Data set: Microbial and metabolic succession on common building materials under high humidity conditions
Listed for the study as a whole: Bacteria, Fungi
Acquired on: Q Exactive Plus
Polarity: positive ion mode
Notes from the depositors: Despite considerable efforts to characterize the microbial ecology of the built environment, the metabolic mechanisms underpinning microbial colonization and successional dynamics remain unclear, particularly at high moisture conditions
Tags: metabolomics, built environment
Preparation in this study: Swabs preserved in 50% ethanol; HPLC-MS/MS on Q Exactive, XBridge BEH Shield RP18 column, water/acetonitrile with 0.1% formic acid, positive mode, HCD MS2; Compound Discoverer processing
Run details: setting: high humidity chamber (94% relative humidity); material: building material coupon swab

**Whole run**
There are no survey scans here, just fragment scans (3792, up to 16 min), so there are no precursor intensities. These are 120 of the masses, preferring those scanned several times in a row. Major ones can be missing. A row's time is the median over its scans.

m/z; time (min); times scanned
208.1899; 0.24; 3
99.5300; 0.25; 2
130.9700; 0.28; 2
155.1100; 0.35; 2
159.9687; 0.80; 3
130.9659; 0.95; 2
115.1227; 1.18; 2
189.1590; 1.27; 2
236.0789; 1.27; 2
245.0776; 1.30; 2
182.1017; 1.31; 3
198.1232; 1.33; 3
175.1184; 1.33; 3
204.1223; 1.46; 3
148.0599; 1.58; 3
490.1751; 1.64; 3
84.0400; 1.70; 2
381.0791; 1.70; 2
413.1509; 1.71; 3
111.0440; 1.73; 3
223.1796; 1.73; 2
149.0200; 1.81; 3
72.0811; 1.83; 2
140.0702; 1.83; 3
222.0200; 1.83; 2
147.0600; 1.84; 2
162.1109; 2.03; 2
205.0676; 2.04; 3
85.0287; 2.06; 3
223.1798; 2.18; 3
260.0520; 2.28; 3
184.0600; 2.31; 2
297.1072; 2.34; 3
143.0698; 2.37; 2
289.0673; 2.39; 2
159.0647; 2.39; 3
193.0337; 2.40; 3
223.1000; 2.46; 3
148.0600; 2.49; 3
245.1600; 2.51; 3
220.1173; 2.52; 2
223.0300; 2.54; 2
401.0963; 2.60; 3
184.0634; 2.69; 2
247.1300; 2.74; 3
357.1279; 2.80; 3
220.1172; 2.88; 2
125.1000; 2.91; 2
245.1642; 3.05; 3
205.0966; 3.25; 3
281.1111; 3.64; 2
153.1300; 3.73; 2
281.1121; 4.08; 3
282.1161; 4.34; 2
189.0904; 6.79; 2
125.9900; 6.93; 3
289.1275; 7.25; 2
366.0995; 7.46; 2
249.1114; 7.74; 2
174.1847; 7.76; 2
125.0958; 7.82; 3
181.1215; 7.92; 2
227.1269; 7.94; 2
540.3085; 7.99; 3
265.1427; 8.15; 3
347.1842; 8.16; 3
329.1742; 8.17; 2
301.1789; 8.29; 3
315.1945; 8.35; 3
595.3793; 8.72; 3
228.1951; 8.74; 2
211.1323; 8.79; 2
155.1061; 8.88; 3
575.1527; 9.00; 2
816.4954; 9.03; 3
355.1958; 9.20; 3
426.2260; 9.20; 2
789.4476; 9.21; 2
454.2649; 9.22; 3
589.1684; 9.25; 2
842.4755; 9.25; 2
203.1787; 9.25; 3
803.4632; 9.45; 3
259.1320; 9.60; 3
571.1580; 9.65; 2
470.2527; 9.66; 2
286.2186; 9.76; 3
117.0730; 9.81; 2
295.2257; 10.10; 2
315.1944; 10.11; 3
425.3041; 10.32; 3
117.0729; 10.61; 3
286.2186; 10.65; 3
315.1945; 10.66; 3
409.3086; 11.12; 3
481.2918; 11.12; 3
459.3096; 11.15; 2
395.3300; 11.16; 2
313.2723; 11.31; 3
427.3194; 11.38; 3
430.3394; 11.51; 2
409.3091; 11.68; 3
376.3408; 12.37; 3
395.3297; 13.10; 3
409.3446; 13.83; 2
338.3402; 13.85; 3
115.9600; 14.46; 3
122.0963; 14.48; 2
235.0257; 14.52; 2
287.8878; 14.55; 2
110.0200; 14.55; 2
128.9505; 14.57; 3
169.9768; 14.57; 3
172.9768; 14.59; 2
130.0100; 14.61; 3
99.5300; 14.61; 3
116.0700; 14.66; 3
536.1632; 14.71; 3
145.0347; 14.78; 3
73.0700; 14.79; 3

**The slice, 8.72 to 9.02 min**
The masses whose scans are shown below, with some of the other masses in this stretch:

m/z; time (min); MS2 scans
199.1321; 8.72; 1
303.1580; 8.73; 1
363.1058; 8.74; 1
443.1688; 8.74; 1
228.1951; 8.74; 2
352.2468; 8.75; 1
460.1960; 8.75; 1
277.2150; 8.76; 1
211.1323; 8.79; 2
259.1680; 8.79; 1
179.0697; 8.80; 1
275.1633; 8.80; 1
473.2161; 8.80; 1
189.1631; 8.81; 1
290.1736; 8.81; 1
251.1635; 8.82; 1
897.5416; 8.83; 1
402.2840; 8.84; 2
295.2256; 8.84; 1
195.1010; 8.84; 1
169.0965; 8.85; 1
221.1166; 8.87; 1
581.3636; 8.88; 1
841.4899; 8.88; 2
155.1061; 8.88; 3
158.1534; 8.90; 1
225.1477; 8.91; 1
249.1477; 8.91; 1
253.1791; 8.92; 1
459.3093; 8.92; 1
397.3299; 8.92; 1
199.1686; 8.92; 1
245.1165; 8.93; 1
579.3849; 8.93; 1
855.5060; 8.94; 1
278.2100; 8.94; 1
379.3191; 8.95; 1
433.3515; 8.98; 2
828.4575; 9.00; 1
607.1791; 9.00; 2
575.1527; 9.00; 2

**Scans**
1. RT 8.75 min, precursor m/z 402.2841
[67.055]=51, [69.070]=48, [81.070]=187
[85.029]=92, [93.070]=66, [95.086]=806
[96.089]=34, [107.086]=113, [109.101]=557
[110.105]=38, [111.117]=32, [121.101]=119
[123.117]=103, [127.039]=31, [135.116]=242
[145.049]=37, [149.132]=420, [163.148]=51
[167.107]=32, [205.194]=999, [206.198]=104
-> C21H40NO6+; most likely C21H36O6 as [M+NH4]+. No structure assigned. Class: Prenol lipids.
Assigned peaks: 67.055 = C5H7+; 69.070 = C5H9+; 81.070 = C6H9+; 85.029 = C4H5O2+; 93.070 = C7H9+; 95.086 = C7H11+; 107.086 = C8H11+; 109.101 = C8H13+; 121.101 = C9H13+; 123.117 = C9H15+; 135.116 = C10H15+; 149.132 = C11H17+; 163.148 = C12H19+; 205.194 = C15H25+

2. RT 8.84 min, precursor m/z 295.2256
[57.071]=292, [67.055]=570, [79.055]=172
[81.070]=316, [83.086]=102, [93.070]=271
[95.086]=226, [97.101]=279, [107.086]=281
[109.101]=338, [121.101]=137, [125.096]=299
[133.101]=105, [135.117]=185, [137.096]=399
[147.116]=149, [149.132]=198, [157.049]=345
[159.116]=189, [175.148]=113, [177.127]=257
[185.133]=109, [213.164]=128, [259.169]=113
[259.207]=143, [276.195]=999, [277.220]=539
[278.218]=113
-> The ion is C18H31O3+.
Assigned peaks: 57.071 = C4H9+; 67.055 = C5H7+; 79.055 = C6H7+; 81.070 = C6H9+; 83.086 = C6H11+; 93.070 = C7H9+; 95.086 = C7H11+; 97.101 = C7H13+; 107.086 = C8H11+; 109.101 = C8H13+; 121.101 = C9H13+; 125.096 = C8H13O+; 133.101 = C10H13+; 135.117 = C10H15+; 137.096 = C9H13O+; 147.116 = C11H15+; 149.132 = C11H17+; 159.116 = C12H15+; 175.148 = C13H19+; 177.127 = C12H17O+; 213.164 = C16H21+

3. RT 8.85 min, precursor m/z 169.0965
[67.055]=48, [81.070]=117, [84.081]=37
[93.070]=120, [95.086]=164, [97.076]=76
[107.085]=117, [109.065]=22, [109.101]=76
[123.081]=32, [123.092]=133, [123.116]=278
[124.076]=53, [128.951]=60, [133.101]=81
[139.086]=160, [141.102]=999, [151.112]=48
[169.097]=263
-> The ion is C8H13N2O2+. Possibly formed in the source.
Assigned peaks: 67.055 = C5H7+; 81.070 = C6H9+ loss of C2H4N2O2; 93.070 = C7H9+ loss of CH4N2O2; 95.086 = C7H11+ loss of CH2N2O2; 97.076 = C5H9N2+ loss of C3H4O2; 123.092 = C7H11N2+ loss of CH2O2; 124.076 = C7H10NO+ loss of CH3NO; 139.086 = C7H11N2O+ loss of CH2O; 141.102 = C7H13N2O+ loss of CO; 169.097 = C8H13N2O2+ (precursor)

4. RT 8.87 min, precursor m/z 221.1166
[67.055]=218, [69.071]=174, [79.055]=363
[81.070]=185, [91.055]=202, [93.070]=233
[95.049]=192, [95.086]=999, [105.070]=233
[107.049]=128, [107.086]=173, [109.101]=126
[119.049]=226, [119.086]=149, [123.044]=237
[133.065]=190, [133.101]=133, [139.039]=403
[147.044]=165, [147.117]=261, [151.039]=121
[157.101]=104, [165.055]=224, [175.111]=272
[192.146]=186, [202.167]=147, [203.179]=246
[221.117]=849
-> The ion is C13H17O3+.
Assigned peaks: 67.055 = C5H7+; 69.071 = C5H9+; 79.055 = C6H7+; 81.070 = C6H9+; 91.055 = C7H7+; 93.070 = C7H9+; 95.049 = C6H7O+; 95.086 = C7H11+; 105.070 = C8H9+; 107.049 = C7H7O+; 107.086 = C8H11+; 109.101 = C8H13+; 119.049 = C8H7O+; 119.086 = C9H11+; 123.044 = C7H7O2+ loss of C6H10O; 133.065 = C9H9O+ loss of C4H8O2; 133.101 = C10H13+ loss of C3H4O3; 139.039 = C7H7O3+ loss of C6H10; 147.044 = C9H7O2+ loss of C4H10O; 147.117 = C11H15+ loss of C2H2O3; 151.039 = C8H7O3+ loss of C5H10; 157.101 = C12H13+ loss of CH2O2 + H2O; 165.055 = C9H9O3+ loss of C4H8; 175.111 = C12H15O+ loss of CH2O2; 221.117 = C13H17O3+ (precursor)

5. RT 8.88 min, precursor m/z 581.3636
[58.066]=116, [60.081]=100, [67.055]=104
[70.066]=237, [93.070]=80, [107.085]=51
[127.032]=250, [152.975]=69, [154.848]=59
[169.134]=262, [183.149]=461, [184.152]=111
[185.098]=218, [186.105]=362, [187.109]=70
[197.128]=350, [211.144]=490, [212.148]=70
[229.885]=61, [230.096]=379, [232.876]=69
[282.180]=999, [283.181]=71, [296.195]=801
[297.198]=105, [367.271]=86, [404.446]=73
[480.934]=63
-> C28H49N6O7+; most likely C28H48N6O7 as [M+H]+. No structure assigned. Class: Polypeptides.
Assigned peaks: 58.066 = C3H8N+; 60.081 = C3H10N+; 67.055 = C5H7+; 70.066 = C4H8N+; 93.070 = C7H9+; 107.085 = C8H11+; 169.134 = C9H17N2O+; 183.149 = C10H19N2O+; 197.128 = C10H17N2O2+; 211.144 = C11H19N2O2+; 230.096 = C17H12N+; 282.180 = C12H22N6O2+•

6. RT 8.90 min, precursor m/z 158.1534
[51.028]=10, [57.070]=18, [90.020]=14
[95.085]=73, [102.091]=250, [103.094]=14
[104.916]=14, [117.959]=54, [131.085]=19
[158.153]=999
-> C9H20NO+; most likely C9H19NO as [M+H]+. No structure assigned.
Assigned peaks: 57.070 = C4H9+; 95.085 = C7H11+; 102.091 = C5H12NO+ loss of C4H8; 158.153 = C9H20NO+ (precursor)

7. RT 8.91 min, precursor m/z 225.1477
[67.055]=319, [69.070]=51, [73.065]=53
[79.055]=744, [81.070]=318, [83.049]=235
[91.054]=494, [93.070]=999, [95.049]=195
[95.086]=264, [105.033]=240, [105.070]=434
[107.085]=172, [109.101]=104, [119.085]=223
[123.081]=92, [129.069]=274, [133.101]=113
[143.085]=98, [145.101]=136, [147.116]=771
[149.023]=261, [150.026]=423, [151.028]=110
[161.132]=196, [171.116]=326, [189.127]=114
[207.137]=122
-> The ion is C13H21O3+.
Assigned peaks: 67.055 = C5H7+; 69.070 = C5H9+; 73.065 = C4H9O+; 79.055 = C6H7+; 81.070 = C6H9+; 83.049 = C5H7O+; 91.054 = C7H7+; 93.070 = C7H9+; 95.049 = C6H7O+; 95.086 = C7H11+; 105.033 = C7H5O+; 105.070 = C8H9+; 107.085 = C8H11+; 109.101 = C8H13+; 119.085 = C9H11+; 123.081 = C8H11O+; 129.069 = C10H9+; 133.101 = C10H13+ loss of C3H8O3; 143.085 = C11H11+; 145.101 = C11H13+; 147.116 = C11H15+ loss of C2H6O3; 161.132 = C12H17+ loss of CH2O2 + H2O; 171.116 = C13H15+ loss of 3 H2O; 189.127 = C13H17O+ loss of 2 H2O; 207.137 = C13H19O2+ loss of H2O

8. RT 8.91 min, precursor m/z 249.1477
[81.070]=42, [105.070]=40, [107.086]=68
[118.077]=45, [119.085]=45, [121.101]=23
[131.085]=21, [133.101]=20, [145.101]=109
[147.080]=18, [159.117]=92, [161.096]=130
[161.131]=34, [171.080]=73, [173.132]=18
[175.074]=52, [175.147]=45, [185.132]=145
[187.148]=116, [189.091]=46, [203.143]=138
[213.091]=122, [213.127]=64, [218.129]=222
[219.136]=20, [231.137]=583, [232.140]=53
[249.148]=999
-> C15H21O3+; most likely C15H20O3 as [M+H]+. No structure assigned.
Assigned peaks: 81.070 = C6H9+; 105.070 = C8H9+; 107.086 = C8H11+; 119.085 = C9H11+; 145.101 = C11H13+; 159.117 = C12H15+ loss of C3H6O3; 161.096 = C11H13O+ loss of C4H8O2; 161.131 = C12H17+ loss of C3H4O3; 171.080 = C12H11O+; 175.074 = C11H11O2+ loss of C4H10O; 175.147 = C13H19+ loss of C2H2O3; 185.132 = C14H17+ loss of CH2O2 + H2O; 187.148 = C14H19+ loss of CH2O3; 189.091 = C12H13O2+ loss of C3H8O; 203.143 = C14H19O+ loss of CH2O2; 213.127 = C15H17O+ loss of 2 H2O; 218.129 = C14H18O2+•; 231.137 = C15H19O2+ loss of H2O; 249.148 = C15H21O3+ (precursor)

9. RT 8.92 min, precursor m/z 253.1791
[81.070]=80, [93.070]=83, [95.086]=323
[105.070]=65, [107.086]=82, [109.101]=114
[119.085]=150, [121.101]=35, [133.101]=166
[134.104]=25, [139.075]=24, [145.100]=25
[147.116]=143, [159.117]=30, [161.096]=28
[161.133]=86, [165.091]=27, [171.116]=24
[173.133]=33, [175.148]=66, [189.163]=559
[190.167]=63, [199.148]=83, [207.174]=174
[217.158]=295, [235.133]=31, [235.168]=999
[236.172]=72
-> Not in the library, but it fragments like Valerenic acid (CC(=CC1CCC(C)C2CCC(C)=C12)C(=O)O) offset by +18.0106 = +H2O. 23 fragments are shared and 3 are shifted. That gives C15H25O3+. Most simply water added: a hydrated form, or a less dehydrated ion of the same compound, position undetermined. The formula is firmer than the structure.
Assigned peaks: 81.070 = C6H9+; 93.070 = C7H9+; 95.086 = C7H11+; 105.070 = C8H9+; 107.086 = C8H11+; 109.101 = C8H13+; 119.085 = C9H11+; 121.101 = C9H13+; 133.101 = C10H13+; 139.075 = C8H11O2+; 147.116 = C11H15+; 159.117 = C12H15+; 161.133 = C12H17+ loss of C3H8O3; 165.091 = C10H13O2+ loss of C5H12O; 189.163 = C14H21+ loss of CH2O2 + H2O; 199.148 = C15H19+ loss of 3 H2O; 207.174 = C14H23O+ loss of CH2O2; 217.158 = C15H21O+ loss of 2 H2O; 235.168 = C15H23O2+ loss of H2O

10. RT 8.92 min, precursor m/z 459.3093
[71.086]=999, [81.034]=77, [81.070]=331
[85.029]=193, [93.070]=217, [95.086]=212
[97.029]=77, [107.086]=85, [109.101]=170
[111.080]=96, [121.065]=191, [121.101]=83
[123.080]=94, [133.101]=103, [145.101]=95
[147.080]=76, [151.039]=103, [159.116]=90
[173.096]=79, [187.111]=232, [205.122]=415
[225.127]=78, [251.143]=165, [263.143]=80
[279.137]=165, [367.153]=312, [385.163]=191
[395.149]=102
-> Ion formula probably C28H43O5+. A better scan would help confirm this.
Assigned peaks: 71.086 = C5H11+; 81.034 = C5H5O+; 81.070 = C6H9+; 85.029 = C4H5O2+; 93.070 = C7H9+; 95.086 = C7H11+; 97.029 = C5H5O2+; 107.086 = C8H11+; 109.101 = C8H13+; 111.080 = C7H11O+; 121.065 = C8H9O+; 121.101 = C9H13+; 123.080 = C8H11O+; 133.101 = C10H13+; 145.101 = C11H13+; 147.080 = C10H11O+; 151.039 = C8H7O3+; 159.116 = C12H15+; 173.096 = C12H13O+; 187.111 = C13H15O+; 205.122 = C13H17O2+; 225.127 = C16H17O+; 251.143 = C18H19O+

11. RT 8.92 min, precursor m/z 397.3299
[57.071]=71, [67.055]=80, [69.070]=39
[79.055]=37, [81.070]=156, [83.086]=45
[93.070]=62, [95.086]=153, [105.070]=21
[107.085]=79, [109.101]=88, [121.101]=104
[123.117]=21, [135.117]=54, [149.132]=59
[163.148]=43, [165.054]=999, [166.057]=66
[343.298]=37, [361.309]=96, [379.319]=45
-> The ion is C24H45O4+.

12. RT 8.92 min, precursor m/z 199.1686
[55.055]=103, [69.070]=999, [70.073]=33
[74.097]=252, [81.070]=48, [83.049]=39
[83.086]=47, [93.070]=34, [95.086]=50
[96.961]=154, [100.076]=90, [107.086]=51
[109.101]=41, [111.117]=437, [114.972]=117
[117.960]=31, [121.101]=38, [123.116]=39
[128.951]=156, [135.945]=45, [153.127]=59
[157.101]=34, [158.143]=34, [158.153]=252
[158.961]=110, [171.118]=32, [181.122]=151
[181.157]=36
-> C12H23O2+; most likely C12H22O2 as [M+H]+. No structure assigned.
Assigned peaks: 55.055 = C4H7+; 69.070 = C5H9+; 81.070 = C6H9+; 83.086 = C6H11+; 95.086 = C7H11+; 107.086 = C8H11+; 109.101 = C8H13+ loss of C4H10O2; 111.117 = C8H15+ loss of C4H8O2; 153.127 = C10H17O+ loss of C2H6O

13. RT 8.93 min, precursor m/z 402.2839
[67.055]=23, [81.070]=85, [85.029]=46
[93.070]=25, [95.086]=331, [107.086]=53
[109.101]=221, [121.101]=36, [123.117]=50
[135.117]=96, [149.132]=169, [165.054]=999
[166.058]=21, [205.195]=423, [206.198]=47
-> Ion formula probably C21H40NO6+.
Chance of each structure for C21H36O6 [M+NH4]+: Hypoxyside A, CC(COC1OC(CO)C(O)C(O)C1O)=C1CC(C)(C)CC2C(C)CCC12 0.11; CC1=C(C=CC(C)CCOC2OC(CO)C(O)C(O)C2O)C(C)(C)CCC1 0.07; something else 0.82
Assigned peaks: 81.070 = C6H9+; 85.029 = C4H5O2+; 95.086 = C7H11+; 107.086 = C8H11+; 109.101 = C8H13+; 123.117 = C9H15+; 135.117 = C10H15+; 149.132 = C11H17+; 165.054 = C9H9O3+; 205.195 = C15H25+

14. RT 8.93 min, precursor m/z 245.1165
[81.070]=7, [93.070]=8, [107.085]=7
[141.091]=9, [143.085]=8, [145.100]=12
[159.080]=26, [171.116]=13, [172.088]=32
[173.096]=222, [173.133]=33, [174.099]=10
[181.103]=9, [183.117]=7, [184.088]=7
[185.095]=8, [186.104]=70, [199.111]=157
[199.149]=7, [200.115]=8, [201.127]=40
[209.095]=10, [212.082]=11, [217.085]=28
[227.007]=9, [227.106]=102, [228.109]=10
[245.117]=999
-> The ion is C15H17O3+.
Assigned peaks: 141.091 = C8H13O2+; 145.100 = C11H13+; 159.080 = C11H11O+ loss of C4H6O2; 171.116 = C13H15+ loss of C2H2O3; 172.088 = C12H12O+•; 173.096 = C12H13O+ loss of C3H4O2; 173.133 = C13H17+ loss of C2O3; 186.104 = C13H14O+•; 199.111 = C14H15O+ loss of CH2O2; 201.127 = C14H17O+ loss of CO2; 217.085 = C13H13O3+ loss of C2H4; 227.106 = C15H15O2+ loss of H2O; 245.117 = C15H17O3+ (precursor)

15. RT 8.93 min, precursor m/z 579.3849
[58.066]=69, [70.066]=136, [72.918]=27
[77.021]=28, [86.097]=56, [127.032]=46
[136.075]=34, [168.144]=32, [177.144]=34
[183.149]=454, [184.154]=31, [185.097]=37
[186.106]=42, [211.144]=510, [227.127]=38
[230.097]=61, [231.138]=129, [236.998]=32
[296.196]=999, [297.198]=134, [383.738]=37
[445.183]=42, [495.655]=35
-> Ion formula probably C29H51N6O6+.
Assigned peaks: 58.066 = C3H8N+; 70.066 = C4H8N+; 86.097 = C5H12N+; 183.149 = C10H19N2O+; 211.144 = C11H19N2O2+; 230.097 = C17H12N+; 231.138 = C15H19O2+; 296.196 = C15H26N3O3+

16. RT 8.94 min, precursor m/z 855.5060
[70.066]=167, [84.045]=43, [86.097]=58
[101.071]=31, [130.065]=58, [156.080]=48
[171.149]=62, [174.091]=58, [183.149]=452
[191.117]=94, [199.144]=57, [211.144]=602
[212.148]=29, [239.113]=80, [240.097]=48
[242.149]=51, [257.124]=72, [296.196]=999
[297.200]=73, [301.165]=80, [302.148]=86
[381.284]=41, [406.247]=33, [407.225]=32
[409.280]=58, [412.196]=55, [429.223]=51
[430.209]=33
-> Small ions: 130.065 C9H8N+, 86.097 C5H12N+, 70.066 C4H8N+. Commonly read as 70.066 (proline immonium), though other structures fit. Formula: undetermined. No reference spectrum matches.

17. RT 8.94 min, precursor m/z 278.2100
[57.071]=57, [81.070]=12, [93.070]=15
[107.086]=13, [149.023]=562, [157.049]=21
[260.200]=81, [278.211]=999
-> Mass differences fit H2O to 260.200. Small ions: 57.071 C4H9+. Formula: undetermined. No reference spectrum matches.

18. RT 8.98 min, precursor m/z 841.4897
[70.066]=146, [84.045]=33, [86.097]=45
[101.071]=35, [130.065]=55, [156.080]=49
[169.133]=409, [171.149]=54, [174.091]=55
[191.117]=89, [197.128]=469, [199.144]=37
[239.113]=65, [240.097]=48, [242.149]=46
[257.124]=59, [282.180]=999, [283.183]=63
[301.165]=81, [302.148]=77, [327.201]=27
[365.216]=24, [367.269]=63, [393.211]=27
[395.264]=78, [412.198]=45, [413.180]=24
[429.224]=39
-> Small ions: 130.065 C9H8N+, 70.066 C4H8N+. Formula: undetermined. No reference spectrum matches.

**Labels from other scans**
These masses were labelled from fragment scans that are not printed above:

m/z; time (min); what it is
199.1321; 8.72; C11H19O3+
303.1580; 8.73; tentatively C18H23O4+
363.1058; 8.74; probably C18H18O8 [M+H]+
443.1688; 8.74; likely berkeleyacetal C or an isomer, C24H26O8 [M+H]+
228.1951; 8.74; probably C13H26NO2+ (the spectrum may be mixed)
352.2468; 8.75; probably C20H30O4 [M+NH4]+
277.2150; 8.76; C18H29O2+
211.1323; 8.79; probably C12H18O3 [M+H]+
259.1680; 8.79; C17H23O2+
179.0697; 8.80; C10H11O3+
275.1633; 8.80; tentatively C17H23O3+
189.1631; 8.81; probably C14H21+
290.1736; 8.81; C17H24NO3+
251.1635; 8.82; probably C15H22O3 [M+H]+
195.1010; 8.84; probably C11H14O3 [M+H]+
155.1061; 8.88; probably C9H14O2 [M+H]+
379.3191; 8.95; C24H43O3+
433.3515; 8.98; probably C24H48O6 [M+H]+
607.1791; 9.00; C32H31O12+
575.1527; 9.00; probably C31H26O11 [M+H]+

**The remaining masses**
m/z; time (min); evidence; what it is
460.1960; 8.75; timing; probably [M+NH4]+ of the molecule that gives 443.1688 (likely berkeleyacetal C or an isomer)
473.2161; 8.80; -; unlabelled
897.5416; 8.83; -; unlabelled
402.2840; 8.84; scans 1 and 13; probably C21H36O6 [M+NH4]+
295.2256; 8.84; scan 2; C18H31O3+
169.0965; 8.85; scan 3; C8H13N2O2+
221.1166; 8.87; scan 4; C13H17O3+
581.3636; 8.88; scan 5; probably C28H48N6O7 [M+H]+
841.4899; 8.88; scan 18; unlabelled
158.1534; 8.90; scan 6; probably C9H19NO [M+H]+
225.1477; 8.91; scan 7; C13H21O3+
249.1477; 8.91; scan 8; probably C15H20O3 [M+H]+
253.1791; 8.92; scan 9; C15H25O3+
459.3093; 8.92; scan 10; tentatively C28H43O5+
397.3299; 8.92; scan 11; probably C24H45O4+
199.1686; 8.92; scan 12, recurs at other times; probably C12H22O2 [M+H]+ (perhaps background, or a peak's tail)
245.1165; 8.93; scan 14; C15H17O3+
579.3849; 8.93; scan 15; tentatively C29H51N6O6+
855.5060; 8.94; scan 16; unlabelled
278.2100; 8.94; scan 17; unlabelled
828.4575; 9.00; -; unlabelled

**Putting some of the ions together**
- At 8.74 min, 2 masses probably come from one molecule, likely berkeleyacetal C or an isomer (C24H26O8): 443.1688 [M+H]+ and 460.1960 [M+NH4]+.